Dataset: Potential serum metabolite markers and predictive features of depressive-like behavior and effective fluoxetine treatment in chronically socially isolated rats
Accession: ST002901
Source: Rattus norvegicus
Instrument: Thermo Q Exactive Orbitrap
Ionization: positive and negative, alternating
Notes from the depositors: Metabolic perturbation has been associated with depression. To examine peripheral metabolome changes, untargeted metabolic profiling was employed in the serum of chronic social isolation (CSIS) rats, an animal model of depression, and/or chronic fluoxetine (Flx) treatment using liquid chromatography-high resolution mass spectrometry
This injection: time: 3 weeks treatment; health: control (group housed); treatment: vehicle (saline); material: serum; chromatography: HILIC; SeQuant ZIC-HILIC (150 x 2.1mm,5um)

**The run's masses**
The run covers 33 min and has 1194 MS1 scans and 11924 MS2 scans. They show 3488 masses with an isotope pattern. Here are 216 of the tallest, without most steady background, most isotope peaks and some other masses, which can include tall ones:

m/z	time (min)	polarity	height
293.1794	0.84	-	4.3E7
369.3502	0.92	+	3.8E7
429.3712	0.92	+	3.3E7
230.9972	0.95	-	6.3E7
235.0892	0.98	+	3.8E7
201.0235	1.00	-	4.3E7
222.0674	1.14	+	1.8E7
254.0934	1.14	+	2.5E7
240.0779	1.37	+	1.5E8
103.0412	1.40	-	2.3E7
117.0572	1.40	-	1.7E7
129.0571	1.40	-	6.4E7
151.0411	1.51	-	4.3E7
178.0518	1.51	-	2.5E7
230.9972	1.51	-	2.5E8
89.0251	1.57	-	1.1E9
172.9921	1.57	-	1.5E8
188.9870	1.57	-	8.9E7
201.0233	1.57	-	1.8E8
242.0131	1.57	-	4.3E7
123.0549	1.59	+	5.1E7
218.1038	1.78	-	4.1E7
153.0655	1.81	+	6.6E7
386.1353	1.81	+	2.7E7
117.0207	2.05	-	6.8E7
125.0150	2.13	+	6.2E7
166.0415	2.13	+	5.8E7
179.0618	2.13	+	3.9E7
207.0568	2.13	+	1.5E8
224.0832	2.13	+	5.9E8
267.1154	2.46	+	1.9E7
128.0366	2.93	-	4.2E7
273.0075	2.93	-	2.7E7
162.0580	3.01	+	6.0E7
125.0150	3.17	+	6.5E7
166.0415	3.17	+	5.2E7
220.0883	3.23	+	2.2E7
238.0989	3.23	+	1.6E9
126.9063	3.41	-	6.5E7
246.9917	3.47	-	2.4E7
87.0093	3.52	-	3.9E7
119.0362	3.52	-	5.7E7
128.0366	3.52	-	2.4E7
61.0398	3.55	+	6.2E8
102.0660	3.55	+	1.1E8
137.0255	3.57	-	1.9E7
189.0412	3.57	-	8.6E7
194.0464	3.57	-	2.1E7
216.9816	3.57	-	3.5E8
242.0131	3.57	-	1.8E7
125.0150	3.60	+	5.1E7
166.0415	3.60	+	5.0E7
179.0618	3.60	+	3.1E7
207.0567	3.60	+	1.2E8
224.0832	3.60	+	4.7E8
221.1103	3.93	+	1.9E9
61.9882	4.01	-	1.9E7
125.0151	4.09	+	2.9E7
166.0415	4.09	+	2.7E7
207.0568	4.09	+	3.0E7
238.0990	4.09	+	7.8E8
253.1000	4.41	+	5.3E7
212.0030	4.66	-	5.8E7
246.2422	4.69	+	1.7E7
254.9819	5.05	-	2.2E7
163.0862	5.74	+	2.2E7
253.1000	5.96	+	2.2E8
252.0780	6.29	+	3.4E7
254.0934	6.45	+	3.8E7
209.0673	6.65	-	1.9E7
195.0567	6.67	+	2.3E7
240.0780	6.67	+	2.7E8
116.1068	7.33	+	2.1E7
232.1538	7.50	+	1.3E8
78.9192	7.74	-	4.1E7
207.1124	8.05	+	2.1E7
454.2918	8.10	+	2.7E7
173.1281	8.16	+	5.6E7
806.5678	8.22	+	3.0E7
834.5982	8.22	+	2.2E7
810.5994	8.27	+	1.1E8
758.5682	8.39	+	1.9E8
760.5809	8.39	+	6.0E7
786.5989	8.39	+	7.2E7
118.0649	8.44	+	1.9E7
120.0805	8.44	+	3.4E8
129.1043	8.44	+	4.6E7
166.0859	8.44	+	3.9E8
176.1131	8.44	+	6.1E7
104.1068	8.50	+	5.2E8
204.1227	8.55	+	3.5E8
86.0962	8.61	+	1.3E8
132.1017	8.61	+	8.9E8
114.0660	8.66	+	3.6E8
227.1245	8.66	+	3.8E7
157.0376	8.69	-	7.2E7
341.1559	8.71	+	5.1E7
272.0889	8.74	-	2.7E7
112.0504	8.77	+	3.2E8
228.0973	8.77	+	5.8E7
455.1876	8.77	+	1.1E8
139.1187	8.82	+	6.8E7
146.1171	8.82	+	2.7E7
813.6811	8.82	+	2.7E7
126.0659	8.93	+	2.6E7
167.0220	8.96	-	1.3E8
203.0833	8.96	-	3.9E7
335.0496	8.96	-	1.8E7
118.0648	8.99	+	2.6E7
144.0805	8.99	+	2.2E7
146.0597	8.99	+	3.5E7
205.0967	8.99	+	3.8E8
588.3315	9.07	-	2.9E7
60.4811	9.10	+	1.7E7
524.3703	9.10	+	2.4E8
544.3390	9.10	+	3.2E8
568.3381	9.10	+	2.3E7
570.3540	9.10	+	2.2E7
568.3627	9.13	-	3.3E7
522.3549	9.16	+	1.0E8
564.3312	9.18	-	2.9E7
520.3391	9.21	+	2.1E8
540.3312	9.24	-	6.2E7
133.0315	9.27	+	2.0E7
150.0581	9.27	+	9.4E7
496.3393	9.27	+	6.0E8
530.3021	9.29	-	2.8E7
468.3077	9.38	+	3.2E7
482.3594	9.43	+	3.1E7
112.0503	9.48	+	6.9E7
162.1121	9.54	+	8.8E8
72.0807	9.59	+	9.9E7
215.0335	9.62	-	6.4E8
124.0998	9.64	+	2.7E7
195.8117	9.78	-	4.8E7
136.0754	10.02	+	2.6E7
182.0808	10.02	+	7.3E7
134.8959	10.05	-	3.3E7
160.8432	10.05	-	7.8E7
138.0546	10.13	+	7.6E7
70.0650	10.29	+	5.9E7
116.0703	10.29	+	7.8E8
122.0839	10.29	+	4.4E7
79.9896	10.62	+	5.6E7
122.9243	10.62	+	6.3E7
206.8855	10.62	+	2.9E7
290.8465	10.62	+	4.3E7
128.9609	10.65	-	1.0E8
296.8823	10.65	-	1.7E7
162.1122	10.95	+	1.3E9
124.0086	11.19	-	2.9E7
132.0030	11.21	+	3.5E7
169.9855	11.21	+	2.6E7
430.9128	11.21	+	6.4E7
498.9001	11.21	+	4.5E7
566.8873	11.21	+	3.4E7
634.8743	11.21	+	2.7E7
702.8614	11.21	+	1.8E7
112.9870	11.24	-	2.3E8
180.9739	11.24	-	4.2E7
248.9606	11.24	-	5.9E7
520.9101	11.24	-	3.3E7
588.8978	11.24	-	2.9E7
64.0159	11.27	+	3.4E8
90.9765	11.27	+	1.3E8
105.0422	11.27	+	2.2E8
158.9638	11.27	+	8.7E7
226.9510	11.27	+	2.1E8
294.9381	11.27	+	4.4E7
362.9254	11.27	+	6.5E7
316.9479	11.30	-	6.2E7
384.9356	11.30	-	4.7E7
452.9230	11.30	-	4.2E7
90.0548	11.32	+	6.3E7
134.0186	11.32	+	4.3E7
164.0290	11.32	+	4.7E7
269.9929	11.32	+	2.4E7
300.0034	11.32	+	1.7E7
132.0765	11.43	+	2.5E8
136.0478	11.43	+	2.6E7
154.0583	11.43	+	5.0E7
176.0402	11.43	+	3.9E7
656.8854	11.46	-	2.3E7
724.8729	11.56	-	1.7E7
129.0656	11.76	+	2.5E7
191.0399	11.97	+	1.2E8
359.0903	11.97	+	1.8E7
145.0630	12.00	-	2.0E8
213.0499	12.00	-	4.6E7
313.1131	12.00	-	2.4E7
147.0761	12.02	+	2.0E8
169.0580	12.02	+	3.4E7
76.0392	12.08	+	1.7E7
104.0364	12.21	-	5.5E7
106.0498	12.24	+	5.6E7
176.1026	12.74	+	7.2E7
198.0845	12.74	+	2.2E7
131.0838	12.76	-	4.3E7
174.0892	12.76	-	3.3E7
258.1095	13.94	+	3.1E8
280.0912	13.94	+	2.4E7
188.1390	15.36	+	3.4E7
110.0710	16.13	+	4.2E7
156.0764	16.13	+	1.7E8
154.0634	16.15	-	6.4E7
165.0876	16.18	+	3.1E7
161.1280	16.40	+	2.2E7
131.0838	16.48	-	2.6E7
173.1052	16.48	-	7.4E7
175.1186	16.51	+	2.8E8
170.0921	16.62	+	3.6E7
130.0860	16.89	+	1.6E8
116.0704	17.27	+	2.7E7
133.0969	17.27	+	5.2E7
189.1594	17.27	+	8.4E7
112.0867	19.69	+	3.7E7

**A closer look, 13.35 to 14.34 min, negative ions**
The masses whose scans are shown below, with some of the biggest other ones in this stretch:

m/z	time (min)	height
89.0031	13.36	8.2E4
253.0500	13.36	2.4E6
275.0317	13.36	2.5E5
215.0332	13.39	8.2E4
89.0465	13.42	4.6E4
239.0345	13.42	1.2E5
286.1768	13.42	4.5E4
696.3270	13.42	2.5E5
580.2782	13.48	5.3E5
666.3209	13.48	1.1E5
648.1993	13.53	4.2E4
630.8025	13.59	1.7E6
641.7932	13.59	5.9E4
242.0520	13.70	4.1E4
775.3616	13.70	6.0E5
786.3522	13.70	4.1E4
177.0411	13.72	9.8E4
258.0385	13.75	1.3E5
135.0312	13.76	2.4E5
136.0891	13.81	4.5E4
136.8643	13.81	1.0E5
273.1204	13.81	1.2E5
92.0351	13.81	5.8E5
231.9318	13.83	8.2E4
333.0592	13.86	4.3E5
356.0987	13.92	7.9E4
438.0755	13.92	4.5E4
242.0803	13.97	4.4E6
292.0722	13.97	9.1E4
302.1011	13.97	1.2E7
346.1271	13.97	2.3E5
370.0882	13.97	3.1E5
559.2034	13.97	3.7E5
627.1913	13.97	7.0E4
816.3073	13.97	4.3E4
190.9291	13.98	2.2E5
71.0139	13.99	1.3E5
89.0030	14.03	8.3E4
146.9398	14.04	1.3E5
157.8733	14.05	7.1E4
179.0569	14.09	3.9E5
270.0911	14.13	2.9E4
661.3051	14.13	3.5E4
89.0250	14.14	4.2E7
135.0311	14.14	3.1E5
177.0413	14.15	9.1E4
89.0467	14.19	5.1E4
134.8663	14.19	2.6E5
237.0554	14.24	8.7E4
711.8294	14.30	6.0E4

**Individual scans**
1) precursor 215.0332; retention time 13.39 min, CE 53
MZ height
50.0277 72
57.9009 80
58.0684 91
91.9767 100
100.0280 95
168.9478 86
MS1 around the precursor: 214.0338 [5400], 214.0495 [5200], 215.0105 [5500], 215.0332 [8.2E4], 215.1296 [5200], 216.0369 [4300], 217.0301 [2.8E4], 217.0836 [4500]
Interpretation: Ion formula probably C7H8ClN4O2-. This ion alone may not settle the call. Some main peaks are unassigned, so the spectrum may be mixed.

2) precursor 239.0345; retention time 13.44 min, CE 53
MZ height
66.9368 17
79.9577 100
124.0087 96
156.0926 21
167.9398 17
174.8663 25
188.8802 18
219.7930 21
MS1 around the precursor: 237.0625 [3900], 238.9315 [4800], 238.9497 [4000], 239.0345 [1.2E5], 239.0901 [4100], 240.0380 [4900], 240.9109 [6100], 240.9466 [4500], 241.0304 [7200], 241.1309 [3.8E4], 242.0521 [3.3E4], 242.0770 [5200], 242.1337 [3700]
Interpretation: Likely inorganic or metal-containing ion.

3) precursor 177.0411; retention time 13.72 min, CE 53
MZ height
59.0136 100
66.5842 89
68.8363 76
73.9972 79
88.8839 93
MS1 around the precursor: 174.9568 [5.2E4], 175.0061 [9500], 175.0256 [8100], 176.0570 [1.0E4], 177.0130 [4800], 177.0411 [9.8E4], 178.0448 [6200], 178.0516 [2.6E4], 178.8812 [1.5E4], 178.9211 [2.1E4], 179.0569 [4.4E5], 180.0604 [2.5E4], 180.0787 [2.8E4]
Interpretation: Ion formula probably C7H5N4O2-. Some main peaks are unassigned, so the spectrum may be mixed.

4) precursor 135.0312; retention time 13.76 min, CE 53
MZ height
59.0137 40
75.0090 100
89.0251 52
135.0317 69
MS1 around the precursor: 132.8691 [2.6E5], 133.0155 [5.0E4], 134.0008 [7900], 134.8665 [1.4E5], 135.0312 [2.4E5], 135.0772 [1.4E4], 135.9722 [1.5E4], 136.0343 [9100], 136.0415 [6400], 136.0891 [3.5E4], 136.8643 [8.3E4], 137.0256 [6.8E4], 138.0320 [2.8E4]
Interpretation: Ion formula probably C5H3N4O-. A better scan would help confirm this.

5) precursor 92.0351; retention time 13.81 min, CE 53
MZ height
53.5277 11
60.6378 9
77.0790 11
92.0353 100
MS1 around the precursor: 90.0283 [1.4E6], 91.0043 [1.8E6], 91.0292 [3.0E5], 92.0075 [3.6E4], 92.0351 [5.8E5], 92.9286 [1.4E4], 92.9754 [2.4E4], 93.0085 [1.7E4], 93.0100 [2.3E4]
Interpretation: Ion formula C2H6NO3-; adduct and structure open. A better scan would help confirm this.

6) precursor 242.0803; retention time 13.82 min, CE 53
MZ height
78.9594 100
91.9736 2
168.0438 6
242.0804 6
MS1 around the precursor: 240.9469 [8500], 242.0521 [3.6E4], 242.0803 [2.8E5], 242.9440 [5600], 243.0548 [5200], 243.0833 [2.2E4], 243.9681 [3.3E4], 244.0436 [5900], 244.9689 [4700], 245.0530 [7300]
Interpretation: C7H17NO6P-; most likely C7H18NO6P as [M-H]-. No structure assigned.

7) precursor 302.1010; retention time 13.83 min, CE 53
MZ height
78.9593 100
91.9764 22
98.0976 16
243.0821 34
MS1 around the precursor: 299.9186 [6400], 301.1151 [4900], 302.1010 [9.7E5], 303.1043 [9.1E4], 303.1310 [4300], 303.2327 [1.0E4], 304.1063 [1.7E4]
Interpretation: Ion formula probably C9H21NO8P-. This ion alone may not settle the call.

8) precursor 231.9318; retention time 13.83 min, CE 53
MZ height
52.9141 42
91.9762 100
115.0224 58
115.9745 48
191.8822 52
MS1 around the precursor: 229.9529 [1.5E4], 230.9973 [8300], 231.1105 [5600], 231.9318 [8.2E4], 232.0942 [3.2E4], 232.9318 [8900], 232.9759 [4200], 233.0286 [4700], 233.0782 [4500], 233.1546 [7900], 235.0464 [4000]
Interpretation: Likely inorganic or metal-containing ion.

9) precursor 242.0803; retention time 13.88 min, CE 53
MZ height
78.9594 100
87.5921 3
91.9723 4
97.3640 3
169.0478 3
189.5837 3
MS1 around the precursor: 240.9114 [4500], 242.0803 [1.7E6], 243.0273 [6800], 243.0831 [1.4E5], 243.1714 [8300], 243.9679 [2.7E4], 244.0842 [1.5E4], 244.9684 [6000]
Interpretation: C7H17NO6P-; most likely C7H18NO6P as [M-H]-. No structure assigned.

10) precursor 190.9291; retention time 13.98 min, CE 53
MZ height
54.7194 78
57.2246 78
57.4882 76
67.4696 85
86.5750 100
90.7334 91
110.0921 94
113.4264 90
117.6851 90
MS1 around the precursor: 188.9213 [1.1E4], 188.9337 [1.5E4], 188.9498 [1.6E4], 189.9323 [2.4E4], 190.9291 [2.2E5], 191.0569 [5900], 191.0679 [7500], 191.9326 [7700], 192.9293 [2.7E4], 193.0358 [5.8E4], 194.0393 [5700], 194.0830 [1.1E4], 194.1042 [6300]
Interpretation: Likely inorganic or metal-containing ion. A better scan would help confirm this.

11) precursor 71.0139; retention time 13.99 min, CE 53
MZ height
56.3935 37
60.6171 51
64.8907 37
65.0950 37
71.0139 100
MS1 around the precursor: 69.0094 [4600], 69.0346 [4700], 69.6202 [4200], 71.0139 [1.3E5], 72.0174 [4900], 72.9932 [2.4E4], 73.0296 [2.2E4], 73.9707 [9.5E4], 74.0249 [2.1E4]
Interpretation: Ion formula probably C3H3O2-. May be an in-source fragment. Some main peaks are unassigned, so the spectrum may be mixed.

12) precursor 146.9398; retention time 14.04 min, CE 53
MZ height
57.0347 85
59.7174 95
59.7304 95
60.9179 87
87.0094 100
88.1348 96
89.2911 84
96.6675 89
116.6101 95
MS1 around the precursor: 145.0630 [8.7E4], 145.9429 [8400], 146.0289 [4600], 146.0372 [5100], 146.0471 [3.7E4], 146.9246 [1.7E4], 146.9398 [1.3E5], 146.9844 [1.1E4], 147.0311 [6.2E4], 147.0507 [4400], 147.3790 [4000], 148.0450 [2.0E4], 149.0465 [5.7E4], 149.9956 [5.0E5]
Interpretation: Likely inorganic or metal-containing ion. A better scan would help confirm this.

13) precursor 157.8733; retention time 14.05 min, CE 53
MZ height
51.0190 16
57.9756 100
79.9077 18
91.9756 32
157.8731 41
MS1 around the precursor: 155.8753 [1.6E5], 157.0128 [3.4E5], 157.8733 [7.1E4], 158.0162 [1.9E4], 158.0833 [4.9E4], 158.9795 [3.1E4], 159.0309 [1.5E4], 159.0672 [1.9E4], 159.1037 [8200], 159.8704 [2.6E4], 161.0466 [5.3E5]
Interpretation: Likely inorganic or metal-containing ion.

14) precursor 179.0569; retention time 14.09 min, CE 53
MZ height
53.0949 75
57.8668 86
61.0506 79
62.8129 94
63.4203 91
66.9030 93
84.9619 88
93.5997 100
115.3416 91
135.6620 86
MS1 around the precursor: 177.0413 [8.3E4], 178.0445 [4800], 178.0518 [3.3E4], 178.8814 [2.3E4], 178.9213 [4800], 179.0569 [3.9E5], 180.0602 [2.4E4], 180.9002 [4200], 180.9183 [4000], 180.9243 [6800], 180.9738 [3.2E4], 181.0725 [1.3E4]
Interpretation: Ion formula probably C7H7N4O2-. A better scan would help confirm this. Some main peaks are unassigned, so the spectrum may be mixed.

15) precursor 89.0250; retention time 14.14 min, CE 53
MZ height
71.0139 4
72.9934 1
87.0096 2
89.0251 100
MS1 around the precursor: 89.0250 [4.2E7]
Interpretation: Fragments: 72.9934 C2HO3-, 71.0139 C3H3O2-. C3H5O3-; most likely C3H6O3 as [M-H]-. No structure assigned.
Chance of each structure for C3H6O3 [M-H]-: Lactic acid, CC(O)C(=O)O: 17%; 1,1-dihydroxypropan-2-one, CC(=O)C(O)O: 8%; Dihydroxyacetone, O=C(CO)CO: 6%; prop-2-ene-1,1,2-triol, C=C(O)C(O)O: 5%; 3,3-dihydroxypropanal, O=CCC(O)O: 4%; none of these: 60%

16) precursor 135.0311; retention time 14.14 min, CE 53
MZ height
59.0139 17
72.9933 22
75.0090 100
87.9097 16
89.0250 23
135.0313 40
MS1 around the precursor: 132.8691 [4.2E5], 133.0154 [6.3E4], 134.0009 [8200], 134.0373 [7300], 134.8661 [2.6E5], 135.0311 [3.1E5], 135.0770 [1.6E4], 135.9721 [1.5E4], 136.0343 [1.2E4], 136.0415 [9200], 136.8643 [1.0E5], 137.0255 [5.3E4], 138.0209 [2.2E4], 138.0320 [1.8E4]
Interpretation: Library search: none. No confident formula. Losses from the precursor: CH2O2 to 89.0250.

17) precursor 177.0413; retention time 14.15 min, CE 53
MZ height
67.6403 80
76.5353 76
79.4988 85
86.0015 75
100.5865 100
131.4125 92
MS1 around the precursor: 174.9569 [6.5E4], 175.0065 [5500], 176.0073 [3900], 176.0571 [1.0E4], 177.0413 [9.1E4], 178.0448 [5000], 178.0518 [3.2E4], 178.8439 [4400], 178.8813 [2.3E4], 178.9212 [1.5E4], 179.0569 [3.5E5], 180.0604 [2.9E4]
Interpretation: Ion formula probably C7H5N4O2-. This ion alone may not settle the call. Some main peaks are unassigned, so the spectrum may be mixed.

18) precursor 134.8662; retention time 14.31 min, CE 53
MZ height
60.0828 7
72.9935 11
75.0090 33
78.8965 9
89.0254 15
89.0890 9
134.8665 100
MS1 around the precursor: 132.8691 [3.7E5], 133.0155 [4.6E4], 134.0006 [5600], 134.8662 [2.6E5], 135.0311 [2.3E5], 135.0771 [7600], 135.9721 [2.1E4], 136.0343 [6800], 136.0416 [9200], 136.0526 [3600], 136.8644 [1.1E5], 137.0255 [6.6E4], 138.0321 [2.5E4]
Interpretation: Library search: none. No confident formula.

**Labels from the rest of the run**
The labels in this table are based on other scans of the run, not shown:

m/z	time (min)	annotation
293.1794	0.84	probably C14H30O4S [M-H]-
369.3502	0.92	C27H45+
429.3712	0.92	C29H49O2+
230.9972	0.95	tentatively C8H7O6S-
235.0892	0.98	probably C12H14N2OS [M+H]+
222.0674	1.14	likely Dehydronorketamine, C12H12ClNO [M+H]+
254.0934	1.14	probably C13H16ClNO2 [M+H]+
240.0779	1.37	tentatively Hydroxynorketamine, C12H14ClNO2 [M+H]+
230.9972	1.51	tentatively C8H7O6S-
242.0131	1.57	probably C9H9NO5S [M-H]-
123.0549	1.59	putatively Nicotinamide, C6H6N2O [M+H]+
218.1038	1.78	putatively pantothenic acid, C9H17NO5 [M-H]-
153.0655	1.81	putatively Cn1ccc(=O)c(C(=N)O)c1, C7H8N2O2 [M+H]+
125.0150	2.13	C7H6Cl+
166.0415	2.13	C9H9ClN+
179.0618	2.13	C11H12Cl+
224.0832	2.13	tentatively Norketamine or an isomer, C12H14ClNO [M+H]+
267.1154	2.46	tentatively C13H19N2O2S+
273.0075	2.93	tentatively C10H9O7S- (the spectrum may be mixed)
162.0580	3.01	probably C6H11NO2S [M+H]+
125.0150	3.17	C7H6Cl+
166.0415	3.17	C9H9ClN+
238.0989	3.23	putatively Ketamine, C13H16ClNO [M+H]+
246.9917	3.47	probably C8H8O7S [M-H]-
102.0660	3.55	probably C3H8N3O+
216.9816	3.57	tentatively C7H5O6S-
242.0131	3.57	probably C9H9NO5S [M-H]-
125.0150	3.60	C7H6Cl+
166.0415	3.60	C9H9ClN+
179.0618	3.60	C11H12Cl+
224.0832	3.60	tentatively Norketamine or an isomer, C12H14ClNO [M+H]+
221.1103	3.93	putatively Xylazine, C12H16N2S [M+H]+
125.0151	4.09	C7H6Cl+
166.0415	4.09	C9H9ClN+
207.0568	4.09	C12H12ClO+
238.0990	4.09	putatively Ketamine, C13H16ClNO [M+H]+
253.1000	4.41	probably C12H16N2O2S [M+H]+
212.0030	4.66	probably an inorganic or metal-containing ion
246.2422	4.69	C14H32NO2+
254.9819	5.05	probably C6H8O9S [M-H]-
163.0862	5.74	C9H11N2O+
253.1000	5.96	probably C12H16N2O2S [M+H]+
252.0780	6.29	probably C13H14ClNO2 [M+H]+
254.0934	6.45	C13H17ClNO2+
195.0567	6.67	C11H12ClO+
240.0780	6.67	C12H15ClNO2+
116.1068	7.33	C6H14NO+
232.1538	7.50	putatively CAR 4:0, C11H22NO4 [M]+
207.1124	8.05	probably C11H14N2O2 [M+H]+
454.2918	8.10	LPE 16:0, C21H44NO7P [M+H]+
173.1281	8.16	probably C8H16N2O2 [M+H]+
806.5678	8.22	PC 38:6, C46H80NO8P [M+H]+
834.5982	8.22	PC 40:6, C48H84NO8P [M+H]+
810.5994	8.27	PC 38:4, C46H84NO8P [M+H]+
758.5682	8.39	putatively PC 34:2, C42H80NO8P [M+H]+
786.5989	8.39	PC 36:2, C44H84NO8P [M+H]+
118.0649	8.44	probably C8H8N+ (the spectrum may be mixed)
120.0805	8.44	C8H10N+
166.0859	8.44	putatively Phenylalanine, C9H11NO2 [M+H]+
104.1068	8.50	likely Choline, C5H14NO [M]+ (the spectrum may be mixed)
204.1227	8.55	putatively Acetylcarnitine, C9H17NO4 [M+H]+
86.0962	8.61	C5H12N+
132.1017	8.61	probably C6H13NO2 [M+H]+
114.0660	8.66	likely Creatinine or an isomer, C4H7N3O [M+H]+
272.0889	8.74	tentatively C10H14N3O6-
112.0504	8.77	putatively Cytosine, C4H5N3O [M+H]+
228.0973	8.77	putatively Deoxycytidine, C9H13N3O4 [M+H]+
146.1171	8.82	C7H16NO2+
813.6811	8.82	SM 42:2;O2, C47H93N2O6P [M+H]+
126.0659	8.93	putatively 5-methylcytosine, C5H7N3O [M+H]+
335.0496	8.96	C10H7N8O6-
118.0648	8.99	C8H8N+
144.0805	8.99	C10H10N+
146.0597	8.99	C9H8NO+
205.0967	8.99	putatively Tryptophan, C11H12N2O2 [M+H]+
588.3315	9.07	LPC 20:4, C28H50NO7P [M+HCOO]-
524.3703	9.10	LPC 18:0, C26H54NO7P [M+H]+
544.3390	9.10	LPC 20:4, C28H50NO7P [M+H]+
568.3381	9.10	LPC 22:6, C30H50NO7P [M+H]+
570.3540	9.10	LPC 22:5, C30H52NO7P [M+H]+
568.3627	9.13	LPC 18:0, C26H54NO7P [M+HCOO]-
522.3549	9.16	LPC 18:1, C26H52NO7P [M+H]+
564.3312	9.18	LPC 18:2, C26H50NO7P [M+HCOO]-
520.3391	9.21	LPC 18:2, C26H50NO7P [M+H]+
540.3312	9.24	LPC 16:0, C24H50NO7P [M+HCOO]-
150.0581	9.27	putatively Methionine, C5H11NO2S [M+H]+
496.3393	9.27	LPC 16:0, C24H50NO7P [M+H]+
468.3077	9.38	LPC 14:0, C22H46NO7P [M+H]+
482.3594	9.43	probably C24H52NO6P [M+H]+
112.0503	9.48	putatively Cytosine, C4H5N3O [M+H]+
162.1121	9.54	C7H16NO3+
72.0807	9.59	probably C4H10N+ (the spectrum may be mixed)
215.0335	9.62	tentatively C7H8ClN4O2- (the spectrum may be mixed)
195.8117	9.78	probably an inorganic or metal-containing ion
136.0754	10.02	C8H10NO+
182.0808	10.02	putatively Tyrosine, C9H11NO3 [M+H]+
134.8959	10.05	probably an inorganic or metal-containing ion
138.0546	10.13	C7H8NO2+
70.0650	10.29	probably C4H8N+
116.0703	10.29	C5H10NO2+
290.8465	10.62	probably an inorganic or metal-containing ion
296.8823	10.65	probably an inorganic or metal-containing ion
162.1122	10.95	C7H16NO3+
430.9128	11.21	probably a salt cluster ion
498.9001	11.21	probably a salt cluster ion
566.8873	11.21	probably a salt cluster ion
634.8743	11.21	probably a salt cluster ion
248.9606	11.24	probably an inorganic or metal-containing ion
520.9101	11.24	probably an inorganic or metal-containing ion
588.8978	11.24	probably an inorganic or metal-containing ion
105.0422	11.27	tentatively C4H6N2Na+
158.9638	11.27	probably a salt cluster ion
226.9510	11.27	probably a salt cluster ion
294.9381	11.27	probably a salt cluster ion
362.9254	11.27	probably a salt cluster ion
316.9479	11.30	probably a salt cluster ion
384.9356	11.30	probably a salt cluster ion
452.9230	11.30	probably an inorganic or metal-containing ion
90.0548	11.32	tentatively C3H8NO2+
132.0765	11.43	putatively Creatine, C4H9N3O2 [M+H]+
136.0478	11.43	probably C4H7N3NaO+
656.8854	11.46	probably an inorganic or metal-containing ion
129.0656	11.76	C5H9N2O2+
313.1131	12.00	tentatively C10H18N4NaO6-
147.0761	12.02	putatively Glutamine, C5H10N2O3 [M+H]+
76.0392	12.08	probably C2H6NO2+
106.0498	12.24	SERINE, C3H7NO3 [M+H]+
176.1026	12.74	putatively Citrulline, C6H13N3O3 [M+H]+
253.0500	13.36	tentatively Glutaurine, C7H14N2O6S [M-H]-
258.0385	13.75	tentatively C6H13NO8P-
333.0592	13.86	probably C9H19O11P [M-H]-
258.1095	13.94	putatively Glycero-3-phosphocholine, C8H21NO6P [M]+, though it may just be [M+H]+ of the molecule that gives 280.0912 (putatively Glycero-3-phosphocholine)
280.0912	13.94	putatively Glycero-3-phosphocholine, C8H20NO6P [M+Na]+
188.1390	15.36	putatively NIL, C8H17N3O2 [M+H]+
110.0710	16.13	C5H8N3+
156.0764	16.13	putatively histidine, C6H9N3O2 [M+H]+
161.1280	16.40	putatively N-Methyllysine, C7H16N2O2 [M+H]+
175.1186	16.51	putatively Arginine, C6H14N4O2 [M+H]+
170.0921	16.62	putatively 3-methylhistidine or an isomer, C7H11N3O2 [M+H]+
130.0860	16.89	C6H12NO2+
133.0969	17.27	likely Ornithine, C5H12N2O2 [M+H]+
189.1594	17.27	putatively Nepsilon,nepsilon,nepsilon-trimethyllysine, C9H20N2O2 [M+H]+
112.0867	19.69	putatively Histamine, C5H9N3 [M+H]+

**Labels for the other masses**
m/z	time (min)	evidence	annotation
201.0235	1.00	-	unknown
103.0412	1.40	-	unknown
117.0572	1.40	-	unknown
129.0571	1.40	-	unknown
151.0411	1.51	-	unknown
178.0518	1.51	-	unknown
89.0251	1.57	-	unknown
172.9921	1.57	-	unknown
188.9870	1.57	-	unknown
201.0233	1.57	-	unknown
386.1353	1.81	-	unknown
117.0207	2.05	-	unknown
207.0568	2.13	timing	probably [M+H-NH3]+ of the molecule that gives 224.0832 (tentatively Norketamine or an isomer)
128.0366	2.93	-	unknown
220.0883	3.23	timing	probably [M+H-H2O]+ of the molecule that gives 238.0989 (putatively Ketamine)
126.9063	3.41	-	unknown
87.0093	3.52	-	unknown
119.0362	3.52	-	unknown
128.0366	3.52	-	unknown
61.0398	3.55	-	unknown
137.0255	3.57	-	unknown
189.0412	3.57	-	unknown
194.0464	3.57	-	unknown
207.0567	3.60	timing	probably [M+H-NH3]+ of the molecule that gives 224.0832 (tentatively Norketamine or an isomer)
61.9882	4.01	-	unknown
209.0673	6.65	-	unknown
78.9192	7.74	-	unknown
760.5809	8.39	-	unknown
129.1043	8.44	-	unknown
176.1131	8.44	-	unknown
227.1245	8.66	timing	probably [2M+H]+ of the molecule that gives 114.0660 (likely Creatinine or an isomer)
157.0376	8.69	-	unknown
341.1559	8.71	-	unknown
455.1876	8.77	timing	probably [2M+H]+ of the molecule that gives 228.0973 (putatively Deoxycytidine)
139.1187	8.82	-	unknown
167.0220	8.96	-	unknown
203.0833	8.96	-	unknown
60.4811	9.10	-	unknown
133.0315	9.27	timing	probably [M+H-NH3]+ of the molecule that gives 150.0581 (putatively Methionine)
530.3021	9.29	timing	probably [M+Cl]- of the molecule that gives 540.3312 (LPC 16:0)
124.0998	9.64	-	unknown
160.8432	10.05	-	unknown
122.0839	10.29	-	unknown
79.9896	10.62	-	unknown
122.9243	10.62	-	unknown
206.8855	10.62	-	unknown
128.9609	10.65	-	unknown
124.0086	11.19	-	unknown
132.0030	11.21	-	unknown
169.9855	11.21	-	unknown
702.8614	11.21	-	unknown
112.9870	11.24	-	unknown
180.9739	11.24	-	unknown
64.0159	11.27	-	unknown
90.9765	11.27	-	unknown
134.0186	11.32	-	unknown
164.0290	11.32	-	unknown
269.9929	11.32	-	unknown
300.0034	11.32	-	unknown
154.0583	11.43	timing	probably [M+Na]+ of the molecule that gives 132.0765 (putatively Creatine)
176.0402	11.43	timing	probably [M+2Na-H]+ of the molecule that gives 132.0765 (putatively Creatine)
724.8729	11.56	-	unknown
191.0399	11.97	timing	probably [M+2Na-H]+ of the molecule that gives 147.0761 (putatively Glutamine)
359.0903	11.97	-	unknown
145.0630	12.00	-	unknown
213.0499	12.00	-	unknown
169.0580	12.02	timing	probably [M+Na]+ of the molecule that gives 147.0761 (putatively Glutamine)
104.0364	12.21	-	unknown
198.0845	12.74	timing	probably [M+Na]+ of the molecule that gives 176.1026 (putatively Citrulline)
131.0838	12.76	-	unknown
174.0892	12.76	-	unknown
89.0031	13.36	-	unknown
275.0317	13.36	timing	probably [M+Na-2H]- of the molecule that gives 253.0500 (tentatively Glutaurine)
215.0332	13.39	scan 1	tentatively C7H8ClN4O2- (the spectrum may be mixed)
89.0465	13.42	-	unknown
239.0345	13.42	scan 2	probably an inorganic or metal-containing ion
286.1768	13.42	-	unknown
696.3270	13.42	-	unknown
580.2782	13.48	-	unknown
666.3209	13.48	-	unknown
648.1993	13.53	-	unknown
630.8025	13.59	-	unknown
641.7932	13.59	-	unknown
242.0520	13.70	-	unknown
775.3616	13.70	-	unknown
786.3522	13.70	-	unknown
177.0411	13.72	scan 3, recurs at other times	tentatively C7H5N4O2- (the spectrum may be mixed) (perhaps background, or a peak's tail)
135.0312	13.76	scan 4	tentatively C5H3N4O-
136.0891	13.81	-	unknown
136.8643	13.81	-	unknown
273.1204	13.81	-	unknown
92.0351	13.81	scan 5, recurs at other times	probably C2H6NO3- (perhaps background, or a peak's tail)
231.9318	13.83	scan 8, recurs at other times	probably an inorganic or metal-containing ion (perhaps background, or a peak's tail)
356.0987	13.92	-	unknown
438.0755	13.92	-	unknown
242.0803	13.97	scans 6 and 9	probably C7H18NO6P [M-H]-
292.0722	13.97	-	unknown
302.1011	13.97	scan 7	tentatively C9H21NO8P-
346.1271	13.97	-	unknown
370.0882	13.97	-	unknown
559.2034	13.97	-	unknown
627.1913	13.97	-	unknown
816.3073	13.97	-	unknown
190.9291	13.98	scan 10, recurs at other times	probably an inorganic or metal-containing ion (perhaps background, or a peak's tail)
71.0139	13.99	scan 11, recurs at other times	tentatively C3H3O2- (the spectrum may be mixed) (perhaps background, or a peak's tail)
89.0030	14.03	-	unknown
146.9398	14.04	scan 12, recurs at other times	probably an inorganic or metal-containing ion (perhaps background, or a peak's tail)
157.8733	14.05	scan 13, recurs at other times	probably an inorganic or metal-containing ion (perhaps background, or a peak's tail)
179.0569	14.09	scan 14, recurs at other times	tentatively C7H7N4O2- (the spectrum may be mixed) (perhaps background, or a peak's tail)
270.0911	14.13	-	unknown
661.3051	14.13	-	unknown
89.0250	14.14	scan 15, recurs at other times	probably C3H6O3 [M-H]- (perhaps background, or a peak's tail)
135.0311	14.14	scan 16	unknown
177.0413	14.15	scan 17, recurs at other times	tentatively C7H5N4O2- (the spectrum may be mixed) (perhaps background, or a peak's tail)
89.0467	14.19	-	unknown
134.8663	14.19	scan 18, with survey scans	probably an isotope peak of 132.8691
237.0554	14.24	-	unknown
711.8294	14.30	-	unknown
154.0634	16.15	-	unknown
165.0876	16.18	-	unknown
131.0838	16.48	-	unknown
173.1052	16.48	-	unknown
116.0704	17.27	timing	probably [M+H-NH3]+ of the molecule that gives 133.0969 (likely Ornithine)

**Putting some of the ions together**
- At 2.13 min, 2 masses probably come from one molecule, tentatively Norketamine or an isomer (C12H14ClNO): 224.0832 [M+H]+ and 207.0568 [M+H-NH3]+.
- At 3.23 min, 2 masses probably come from one molecule, putatively Ketamine (C13H16ClNO): 238.0989 [M+H]+ and 220.0883 [M+H-H2O]+.
- At 3.60 min, 2 masses probably come from one molecule, tentatively Norketamine or an isomer (C12H14ClNO): 224.0832 [M+H]+ and 207.0567 [M+H-NH3]+.
- At 8.66 min, 2 masses probably come from one molecule, likely Creatinine or an isomer (C4H7N3O): 114.0660 [M+H]+ and 227.1245 [2M+H]+.
- At 8.77 min, 2 masses probably come from one molecule, putatively Deoxycytidine (C9H13N3O4): 228.0973 [M+H]+ and 455.1876 [2M+H]+.
- At 9.24 min, 2 masses probably come from one molecule, LPC 16:0 (C24H50NO7P): 540.3312 [M+HCOO]- and 530.3021 [M+Cl]-.
- At 9.27 min, 2 masses probably come from one molecule, putatively Methionine (C5H11NO2S): 150.0581 [M+H]+ and 133.0315 [M+H-NH3]+.
- At 11.43 min, 3 masses probably come from one molecule, putatively Creatine (C4H9N3O2): 132.0765 [M+H]+, 154.0583 [M+Na]+ and 176.0402 [M+2Na-H]+.
- At 12.02 min, 3 masses probably come from one molecule, putatively Glutamine (C5H10N2O3): 147.0761 [M+H]+, 169.0580 [M+Na]+ and 191.0399 [M+2Na-H]+.
- At 12.74 min, 2 masses probably come from one molecule, putatively Citrulline (C6H13N3O3): 176.1026 [M+H]+ and 198.0845 [M+Na]+.
- At 13.36 min, 2 masses probably come from one molecule, tentatively Glutaurine (C7H14N2O6S): 253.0500 [M-H]- and 275.0317 [M+Na-2H]-.
- At 17.27 min, 2 masses probably come from one molecule, likely Ornithine (C5H12N2O2): 133.0969 [M+H]+ and 116.0704 [M+H-NH3]+.